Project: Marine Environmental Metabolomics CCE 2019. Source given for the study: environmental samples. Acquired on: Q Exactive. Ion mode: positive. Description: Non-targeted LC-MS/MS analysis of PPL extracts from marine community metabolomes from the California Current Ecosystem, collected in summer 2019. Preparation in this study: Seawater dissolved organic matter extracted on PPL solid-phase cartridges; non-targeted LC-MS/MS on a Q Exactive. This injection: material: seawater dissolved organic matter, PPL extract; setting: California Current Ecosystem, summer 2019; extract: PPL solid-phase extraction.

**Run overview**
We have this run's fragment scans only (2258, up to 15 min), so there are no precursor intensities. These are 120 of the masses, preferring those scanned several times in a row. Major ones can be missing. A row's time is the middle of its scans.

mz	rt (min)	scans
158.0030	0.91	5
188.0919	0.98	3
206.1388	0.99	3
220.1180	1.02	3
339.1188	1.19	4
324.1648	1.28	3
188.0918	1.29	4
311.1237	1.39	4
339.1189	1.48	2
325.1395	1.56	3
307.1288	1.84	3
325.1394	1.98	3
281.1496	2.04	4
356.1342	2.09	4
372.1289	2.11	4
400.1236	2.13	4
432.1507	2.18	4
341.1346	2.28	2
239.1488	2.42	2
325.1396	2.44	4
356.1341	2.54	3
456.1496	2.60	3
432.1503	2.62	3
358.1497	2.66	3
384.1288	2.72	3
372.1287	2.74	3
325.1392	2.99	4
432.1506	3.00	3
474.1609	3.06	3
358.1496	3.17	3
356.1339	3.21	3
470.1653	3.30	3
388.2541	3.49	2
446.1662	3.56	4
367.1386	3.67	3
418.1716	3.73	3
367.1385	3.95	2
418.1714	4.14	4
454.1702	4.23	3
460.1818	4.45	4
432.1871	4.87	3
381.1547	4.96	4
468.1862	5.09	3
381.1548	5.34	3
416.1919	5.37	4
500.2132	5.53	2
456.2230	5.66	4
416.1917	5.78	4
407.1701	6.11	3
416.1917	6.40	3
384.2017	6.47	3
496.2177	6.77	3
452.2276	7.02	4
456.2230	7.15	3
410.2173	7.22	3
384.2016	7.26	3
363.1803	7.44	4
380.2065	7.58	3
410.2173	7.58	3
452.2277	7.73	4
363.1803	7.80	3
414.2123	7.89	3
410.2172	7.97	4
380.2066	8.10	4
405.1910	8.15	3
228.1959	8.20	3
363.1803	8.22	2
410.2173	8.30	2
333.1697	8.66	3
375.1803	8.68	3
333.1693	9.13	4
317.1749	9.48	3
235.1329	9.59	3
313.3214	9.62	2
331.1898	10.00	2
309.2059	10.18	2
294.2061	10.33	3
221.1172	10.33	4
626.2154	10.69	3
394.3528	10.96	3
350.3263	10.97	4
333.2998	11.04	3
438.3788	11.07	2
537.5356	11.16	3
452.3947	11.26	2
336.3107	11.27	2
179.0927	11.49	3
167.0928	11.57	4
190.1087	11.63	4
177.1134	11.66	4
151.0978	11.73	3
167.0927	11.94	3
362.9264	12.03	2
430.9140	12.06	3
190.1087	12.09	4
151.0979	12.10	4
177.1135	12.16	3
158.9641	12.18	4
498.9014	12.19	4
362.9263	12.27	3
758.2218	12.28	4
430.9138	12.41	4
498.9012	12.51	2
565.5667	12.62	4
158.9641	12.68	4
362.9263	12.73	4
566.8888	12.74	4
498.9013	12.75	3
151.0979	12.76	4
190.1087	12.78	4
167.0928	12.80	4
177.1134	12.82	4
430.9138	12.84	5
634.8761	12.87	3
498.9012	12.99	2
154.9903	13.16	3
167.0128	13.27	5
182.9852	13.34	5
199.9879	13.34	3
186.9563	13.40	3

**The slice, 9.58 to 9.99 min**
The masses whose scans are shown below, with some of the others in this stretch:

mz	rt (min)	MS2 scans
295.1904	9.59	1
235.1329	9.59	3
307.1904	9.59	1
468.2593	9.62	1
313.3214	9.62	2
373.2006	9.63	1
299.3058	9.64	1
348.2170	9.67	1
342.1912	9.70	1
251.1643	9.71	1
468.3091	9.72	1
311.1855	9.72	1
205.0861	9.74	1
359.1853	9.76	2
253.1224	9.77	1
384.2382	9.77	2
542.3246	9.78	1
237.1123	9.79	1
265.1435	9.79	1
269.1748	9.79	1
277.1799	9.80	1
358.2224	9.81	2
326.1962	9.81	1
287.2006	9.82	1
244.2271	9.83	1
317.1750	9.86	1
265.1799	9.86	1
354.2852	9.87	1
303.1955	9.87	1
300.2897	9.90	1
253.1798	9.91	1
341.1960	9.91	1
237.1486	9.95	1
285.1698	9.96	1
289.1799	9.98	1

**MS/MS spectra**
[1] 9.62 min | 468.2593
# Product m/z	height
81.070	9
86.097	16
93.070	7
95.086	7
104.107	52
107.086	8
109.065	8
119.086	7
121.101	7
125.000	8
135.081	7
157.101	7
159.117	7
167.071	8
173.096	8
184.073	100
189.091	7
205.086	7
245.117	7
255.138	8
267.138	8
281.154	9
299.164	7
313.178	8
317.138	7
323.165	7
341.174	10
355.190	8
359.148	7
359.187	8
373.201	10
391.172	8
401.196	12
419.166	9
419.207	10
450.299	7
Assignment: Fragments with one fitting formula: 167.071 C9H11O3+, 159.117 C12H15+, 157.101 C12H13+, 135.081 C9H11O+, 121.101 C9H13+, 119.086 C9H11+, 109.065 C7H9O+, 107.086 C8H11+, 104.107 C5H14NO+, 95.086 C7H11+, 93.070 C7H9+, 86.097 C5H12N+, 81.070 C6H9+. Often a marker: 104.107 (choline); isomers are possible.

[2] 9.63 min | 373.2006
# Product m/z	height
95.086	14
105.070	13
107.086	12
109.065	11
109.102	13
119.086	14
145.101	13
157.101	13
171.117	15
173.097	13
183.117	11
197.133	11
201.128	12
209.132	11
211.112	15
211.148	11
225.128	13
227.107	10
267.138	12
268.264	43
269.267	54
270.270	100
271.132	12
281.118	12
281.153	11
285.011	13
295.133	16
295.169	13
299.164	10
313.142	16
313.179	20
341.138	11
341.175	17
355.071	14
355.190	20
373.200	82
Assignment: Ion formula probably C22H29O5+.

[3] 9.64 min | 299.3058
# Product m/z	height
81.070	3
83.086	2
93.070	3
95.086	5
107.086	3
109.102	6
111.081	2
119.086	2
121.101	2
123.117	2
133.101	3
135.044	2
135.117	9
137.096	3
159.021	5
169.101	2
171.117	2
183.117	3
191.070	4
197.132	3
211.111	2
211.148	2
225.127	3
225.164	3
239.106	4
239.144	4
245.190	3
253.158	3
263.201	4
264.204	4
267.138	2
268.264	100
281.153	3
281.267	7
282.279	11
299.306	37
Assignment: Likely formula C18H38N2O ([M+H]+, ion C18H39N2O+). (p = 0.97).
Fragment ions:
95.086 C7H11+
109.102 C8H13+
135.117 C10H15+
268.264 C17H34NO+ (loss of CH5N)
282.279 C18H36NO+ (loss of NH3)
299.306 precursor

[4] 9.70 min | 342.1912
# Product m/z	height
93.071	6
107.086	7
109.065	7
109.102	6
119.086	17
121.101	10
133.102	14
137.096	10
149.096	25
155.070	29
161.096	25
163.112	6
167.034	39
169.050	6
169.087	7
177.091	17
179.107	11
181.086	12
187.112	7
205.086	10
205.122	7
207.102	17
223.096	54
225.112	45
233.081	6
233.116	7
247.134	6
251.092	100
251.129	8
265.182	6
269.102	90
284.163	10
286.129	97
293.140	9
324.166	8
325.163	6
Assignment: The ion is C17H28NO6+. (p = 0.97).
Fragment ions:
93.071 C7H9+
107.086 C8H11+
109.065 C7H9O+
109.102 C8H13+
119.086 C9H11+
121.101 C9H13+
133.102 C10H13+
137.096 C9H13O+
149.096 C10H13O+ (loss of C7H15NO5)
155.070 C8H11O3+ (loss of C9H17NO3)
161.096 C11H13O+ (loss of C6H15NO5)
163.112 C11H15O+ (loss of C6H13NO5)
167.034 C8H7O4+ (loss of C9H21NO2)
169.050 C8H9O4+ (loss of C9H19NO2)
169.087 C9H13O3+ (loss of C8H15NO3)
177.091 C11H13O2+ (loss of C6H15NO4)
179.107 C11H15O2+ (loss of C6H13NO4)
181.086 C10H13O3+ (loss of C7H15NO3)
187.112 C13H15O+
205.122 C13H17O2+ (loss of C4H11NO4)
207.102 C12H15O3+ (loss of C5H13NO3)
223.096 C12H15O4+ (loss of C5H13NO2)
225.112 C12H17O4+ (loss of C5H11NO2)
247.134 C15H19O3+
251.129 C14H19O4+ (loss of C3H9NO2)
269.102 C13H17O6+ (loss of C4H11N)
286.129 C13H20NO6+ (loss of C4H8)
293.140 C16H21O5+

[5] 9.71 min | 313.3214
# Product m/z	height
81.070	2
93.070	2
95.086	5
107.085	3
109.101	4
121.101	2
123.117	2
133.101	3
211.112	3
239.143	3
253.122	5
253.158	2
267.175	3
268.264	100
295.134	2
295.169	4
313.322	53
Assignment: [M+H]+ of C19H40N2O; a weak lead is N-[3-(dimethylamino)propyl]tetradecanamide, CCCCCCCCCCCCCC(=O)NCCCN(C)C or something close to it. (p = 0.61). Class: Fatty Acyls.
Fragment ions:
95.086 C7H11+
109.101 C8H13+
268.264 C17H34NO+ (loss of C2H7N)
313.322 precursor

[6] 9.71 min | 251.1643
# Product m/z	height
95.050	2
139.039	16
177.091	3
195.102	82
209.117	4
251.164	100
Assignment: [M+H]+ of C15H22O3; best candidate, uncertain: 3,5-Di-Tert-Butyl-4-Hydroxybenzoic Acid, CC(C)(C)c1cc(C(=O)O)cc(C(C)(C)C)c1O. (p = 0.57). Class: Benzene and substituted derivatives.
Chance of each structure for C15H22O3 [M+H]+:
3,5-Di-Tert-Butyl-4-Hydroxybenzoic Acid, CC(C)(C)c1cc(C(=O)O)cc(C(C)(C)C)c1O: 0.57
none of these: 0.43
Fragment ions:
139.039 C7H7O3+ (loss of C8H16)
195.102 C11H15O3+ (loss of C4H8)
209.117 C12H17O3+ (loss of C3H6)
251.164 precursor

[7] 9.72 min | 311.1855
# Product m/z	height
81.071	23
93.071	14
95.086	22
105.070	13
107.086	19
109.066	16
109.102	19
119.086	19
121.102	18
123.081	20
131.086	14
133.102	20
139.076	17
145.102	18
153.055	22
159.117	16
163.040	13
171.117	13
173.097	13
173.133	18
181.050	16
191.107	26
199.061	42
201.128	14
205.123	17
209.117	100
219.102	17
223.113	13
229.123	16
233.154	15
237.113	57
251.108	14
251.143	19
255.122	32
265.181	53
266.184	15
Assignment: Likely formula C17H26O5 ([M+H]+, ion C17H27O5+). (p = 0.86).
Fragment ions:
81.071 C6H9+
93.071 C7H9+
95.086 C7H11+
105.070 C8H9+
107.086 C8H11+
109.066 C7H9O+
109.102 C8H13+
119.086 C9H11+ (loss of C8H16O5)
121.102 C9H13+ (loss of C8H14O5)
123.081 C8H11O+ (loss of C9H16O4)
131.086 C10H11+ (loss of C7H16O5)
133.102 C10H13+ (loss of C7H14O5)
139.076 C8H11O2+ (loss of C9H16O3)
145.102 C11H13+ (loss of C6H14O5)
153.055 C8H9O3+ (loss of C9H18O2)
159.117 C12H15+ (loss of C5H12O5)
163.040 C9H7O3+
171.117 C13H15+
173.133 C13H17+ (loss of C4H10O5)
181.050 C9H9O4+ (loss of C8H18O)
191.107 C12H15O2+ (loss of C5H12O3)
199.061 C9H11O5+ (loss of C8H16)
201.128 C14H17O+
205.123 C13H17O2+ (loss of C4H10O3)
223.113 C16H15O+
229.123 C15H17O2+
233.154 C15H21O2+ (loss of C2H6O3)
237.113 C13H17O4+ (loss of C4H10O)
265.181 C16H25O3+ (loss of CH2O2)

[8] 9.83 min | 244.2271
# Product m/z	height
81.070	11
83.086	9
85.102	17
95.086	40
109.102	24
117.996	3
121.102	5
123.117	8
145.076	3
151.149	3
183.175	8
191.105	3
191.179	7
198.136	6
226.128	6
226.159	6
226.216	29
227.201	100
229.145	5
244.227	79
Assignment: [M+H]+ of C14H29NO2; a weak lead is N-lauroylethanolamine, CCCCCCCCCCCC(=O)NCCO or something close to it. (p = 0.51). Class: Organonitrogen compounds.
Fragment ions:
81.070 C6H9+
83.086 C6H11+ (loss of C8H19NO2)
85.102 C6H13+ (loss of C8H17NO2)
95.086 C7H11+
109.102 C8H13+
121.102 C9H13+
123.117 C9H15+
183.175 C12H23O+ (loss of C2H7NO)
191.179 C14H23+ (loss of 2 H2O + NH3)
226.216 C14H28NO+ (loss of H2O)
227.201 C14H27O2+ (loss of NH3)
244.227 precursor

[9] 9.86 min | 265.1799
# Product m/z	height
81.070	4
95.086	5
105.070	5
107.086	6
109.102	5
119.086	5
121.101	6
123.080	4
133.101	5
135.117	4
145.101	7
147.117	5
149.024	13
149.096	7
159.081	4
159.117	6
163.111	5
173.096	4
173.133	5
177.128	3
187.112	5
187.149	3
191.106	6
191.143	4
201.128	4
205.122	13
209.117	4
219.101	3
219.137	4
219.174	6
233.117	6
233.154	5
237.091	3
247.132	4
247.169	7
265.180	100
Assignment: The ion is C16H25O3+. (p = 1.00).
Fragment ions:
81.070 C6H9+ (loss of C10H16O3)
95.086 C7H11+ (loss of C9H14O3)
105.070 C8H9+ (loss of C8H16O3)
107.086 C8H11+ (loss of C8H14O3)
109.102 C8H13+ (loss of C8H12O3)
119.086 C9H11+ (loss of C7H14O3)
121.101 C9H13+ (loss of C7H12O3)
123.080 C8H11O+ (loss of C8H14O2)
133.101 C10H13+ (loss of C6H12O3)
135.117 C10H15+ (loss of C6H10O3)
145.101 C11H13+ (loss of C5H12O3)
147.117 C11H15+ (loss of C5H10O3)
149.096 C10H13O+ (loss of C6H12O2)
159.117 C12H15+ (loss of C4H10O3)
163.111 C11H15O+ (loss of C5H10O2)
173.133 C13H17+ (loss of C3H8O3)
177.128 C12H17O+ (loss of C4H8O2)
187.112 C13H15O+
187.149 C14H19+ (loss of C2H6O3)
191.106 C12H15O2+ (loss of C4H10O)
191.143 C13H19O+ (loss of C3H6O2)
201.128 C14H17O+
205.122 C13H17O2+ (loss of C3H8O)
209.117 C12H17O3+ (loss of C4H8)
219.174 C15H23O+ (loss of CH2O2)
233.154 C15H21O2+ (loss of CH4O)
247.169 C16H23O2+ (loss of H2O)
265.180 precursor

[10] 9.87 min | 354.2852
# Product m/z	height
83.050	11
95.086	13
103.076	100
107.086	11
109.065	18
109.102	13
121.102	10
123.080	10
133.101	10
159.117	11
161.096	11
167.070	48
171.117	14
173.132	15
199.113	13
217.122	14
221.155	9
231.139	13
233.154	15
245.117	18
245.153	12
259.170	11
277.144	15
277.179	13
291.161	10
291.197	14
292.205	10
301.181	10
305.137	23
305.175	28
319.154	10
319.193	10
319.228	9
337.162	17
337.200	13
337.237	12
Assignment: Fragments with one fitting formula: 133.101 C10H13+, 123.080 C8H11O+, 121.102 C9H13+, 109.102 C8H13+, 109.065 C7H9O+, 107.086 C8H11+, 103.076 C5H11O2+, 95.086 C7H11+, 83.050 C5H7O+.

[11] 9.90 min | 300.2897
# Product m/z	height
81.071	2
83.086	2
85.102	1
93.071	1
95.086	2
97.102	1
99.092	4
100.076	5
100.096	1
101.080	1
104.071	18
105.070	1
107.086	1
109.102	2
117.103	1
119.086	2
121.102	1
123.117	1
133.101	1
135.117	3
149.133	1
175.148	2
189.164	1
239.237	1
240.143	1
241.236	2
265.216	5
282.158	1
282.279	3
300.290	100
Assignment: Likely formula C18H37NO2 ([M+H]+, ion C18H38NO2+). (p = 0.70).
Fragment ions:
81.071 C6H9+
83.086 C6H11+
85.102 C6H13+
93.071 C7H9+
95.086 C7H11+
97.102 C7H13+
100.076 C5H10NO+
104.071 C4H10NO2+ (loss of C14H28)
107.086 C8H11+
109.102 C8H13+
119.086 C9H11+
121.102 C9H13+
123.117 C9H15+
133.101 C10H13+
135.117 C10H15+
149.133 C11H17+
239.237 C16H31O+ (loss of C2H7NO)
282.279 C18H36NO+ (loss of H2O)
300.290 precursor

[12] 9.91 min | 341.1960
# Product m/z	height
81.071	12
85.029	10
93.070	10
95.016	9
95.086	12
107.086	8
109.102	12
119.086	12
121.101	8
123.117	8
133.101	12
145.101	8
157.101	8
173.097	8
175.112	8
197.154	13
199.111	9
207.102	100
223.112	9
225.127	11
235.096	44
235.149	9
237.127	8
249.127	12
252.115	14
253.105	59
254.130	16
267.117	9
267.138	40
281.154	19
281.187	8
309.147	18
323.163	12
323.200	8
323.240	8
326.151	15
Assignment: The ion is C18H29O6+. This scan alone may not settle the call.

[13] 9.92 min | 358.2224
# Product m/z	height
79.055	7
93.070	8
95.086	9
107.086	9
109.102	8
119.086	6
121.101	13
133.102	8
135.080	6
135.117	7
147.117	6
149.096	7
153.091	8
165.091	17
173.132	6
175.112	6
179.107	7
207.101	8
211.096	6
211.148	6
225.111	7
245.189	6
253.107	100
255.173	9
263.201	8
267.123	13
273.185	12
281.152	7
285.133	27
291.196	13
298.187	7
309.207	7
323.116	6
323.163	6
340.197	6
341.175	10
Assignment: Likely formula C18H28O6 ([M+NH4]+, ion C18H32NO6+). Much of the strong signal is not assigned to this ion.

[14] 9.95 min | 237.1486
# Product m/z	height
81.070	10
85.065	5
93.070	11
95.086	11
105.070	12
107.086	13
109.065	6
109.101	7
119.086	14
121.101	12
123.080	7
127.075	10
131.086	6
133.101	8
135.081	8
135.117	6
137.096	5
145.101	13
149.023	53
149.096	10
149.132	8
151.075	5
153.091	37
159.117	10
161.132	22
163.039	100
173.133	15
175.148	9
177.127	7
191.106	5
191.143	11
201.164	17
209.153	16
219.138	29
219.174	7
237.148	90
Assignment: The ion is C14H21O3+. (p = 1.00).
Fragment ions:
81.070 C6H9+ (loss of C8H12O3)
85.065 C5H9O+ (loss of C9H12O2)
93.070 C7H9+ (loss of C7H12O3)
95.086 C7H11+ (loss of C7H10O3)
105.070 C8H9+ (loss of C6H12O3)
107.086 C8H11+ (loss of C6H10O3)
109.065 C7H9O+ (loss of C7H12O2)
109.101 C8H13+ (loss of C6H8O3)
119.086 C9H11+ (loss of C5H10O3)
121.101 C9H13+ (loss of C5H8O3)
123.080 C8H11O+ (loss of C6H10O2)
127.075 C7H11O2+ (loss of C7H10O)
131.086 C10H11+ (loss of C4H10O3)
133.101 C10H13+ (loss of C4H8O3)
135.081 C9H11O+ (loss of C5H10O2)
135.117 C10H15+ (loss of C4H6O3)
137.096 C9H13O+ (loss of C5H8O2)
145.101 C11H13+ (loss of C3H8O3)
149.096 C10H13O+ (loss of C4H8O2)
149.132 C11H17+ (loss of C3H4O3)
151.075 C9H11O2+ (loss of C5H10O)
153.091 C9H13O2+ (loss of C5H8O)
159.117 C12H15+ (loss of C2H6O3)
161.132 C12H17+ (loss of C2H4O3)
173.133 C13H17+ (loss of CH2O2 + H2O)
175.148 C13H19+ (loss of CH2O3)
177.127 C12H17O+ (loss of C2H4O2)
191.106 C12H15O2+ (loss of C2H6O)
209.153 C13H21O2+ (loss of CO)
219.138 C14H19O2+ (loss of H2O)
237.148 precursor

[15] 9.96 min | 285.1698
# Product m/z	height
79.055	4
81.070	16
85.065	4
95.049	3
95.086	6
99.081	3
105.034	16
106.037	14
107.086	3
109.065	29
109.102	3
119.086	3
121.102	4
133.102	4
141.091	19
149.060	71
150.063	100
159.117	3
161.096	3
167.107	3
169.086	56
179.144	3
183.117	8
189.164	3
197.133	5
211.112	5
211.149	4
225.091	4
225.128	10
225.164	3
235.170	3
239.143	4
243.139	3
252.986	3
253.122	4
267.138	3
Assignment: Likely formula C15H24O5 ([M+H]+, ion C15H25O5+). (p = 0.77).
Fragment ions:
79.055 C6H7+
81.070 C6H9+
95.086 C7H11+ (loss of C8H14O5)
105.034 C7H5O+
109.065 C7H9O+ (loss of C8H16O4)
133.102 C10H13+ (loss of C5H12O5)
141.091 C8H13O2+ (loss of C7H12O3)
149.060 C9H9O2+
169.086 C9H13O3+ (loss of C6H12O2)
183.117 C14H15+

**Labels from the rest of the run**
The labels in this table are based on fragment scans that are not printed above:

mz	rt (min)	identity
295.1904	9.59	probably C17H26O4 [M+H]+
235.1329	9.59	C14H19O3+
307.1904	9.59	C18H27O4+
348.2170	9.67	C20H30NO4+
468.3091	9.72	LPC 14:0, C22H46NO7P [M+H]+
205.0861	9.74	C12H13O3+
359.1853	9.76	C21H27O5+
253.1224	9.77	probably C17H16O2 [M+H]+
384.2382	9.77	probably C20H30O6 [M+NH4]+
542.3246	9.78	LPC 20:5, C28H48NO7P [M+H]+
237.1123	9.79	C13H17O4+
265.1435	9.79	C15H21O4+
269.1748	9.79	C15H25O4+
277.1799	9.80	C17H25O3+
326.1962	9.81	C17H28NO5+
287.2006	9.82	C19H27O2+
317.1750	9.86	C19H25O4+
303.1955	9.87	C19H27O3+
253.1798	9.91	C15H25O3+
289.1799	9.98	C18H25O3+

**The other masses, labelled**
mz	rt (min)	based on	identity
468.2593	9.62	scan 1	unknown
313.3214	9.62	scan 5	tentatively N-[3-(dimethylamino)propyl]tetradecanamide or an isomer, C19H40N2O [M+H]+, usually a lab contaminant
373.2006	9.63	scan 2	tentatively C22H29O5+
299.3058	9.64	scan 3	probably C18H38N2O [M+H]+
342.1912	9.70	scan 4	C17H28NO6+
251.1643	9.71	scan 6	tentatively 3,5-Di-Tert-Butyl-4-Hydroxybenzoic Acid, C15H22O3 [M+H]+, usually a lab contaminant
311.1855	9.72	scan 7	probably C17H26O5 [M+H]+
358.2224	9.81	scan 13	probably C18H28O6 [M+NH4]+ (the spectrum may be mixed)
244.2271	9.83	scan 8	tentatively N-lauroylethanolamine or an isomer, C14H29NO2 [M+H]+
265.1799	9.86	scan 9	C16H25O3+
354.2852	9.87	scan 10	unknown
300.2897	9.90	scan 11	probably C18H37NO2 [M+H]+
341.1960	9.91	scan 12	probably C18H29O6+
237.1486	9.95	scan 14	C14H21O3+
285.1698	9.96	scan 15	probably C15H24O5 [M+H]+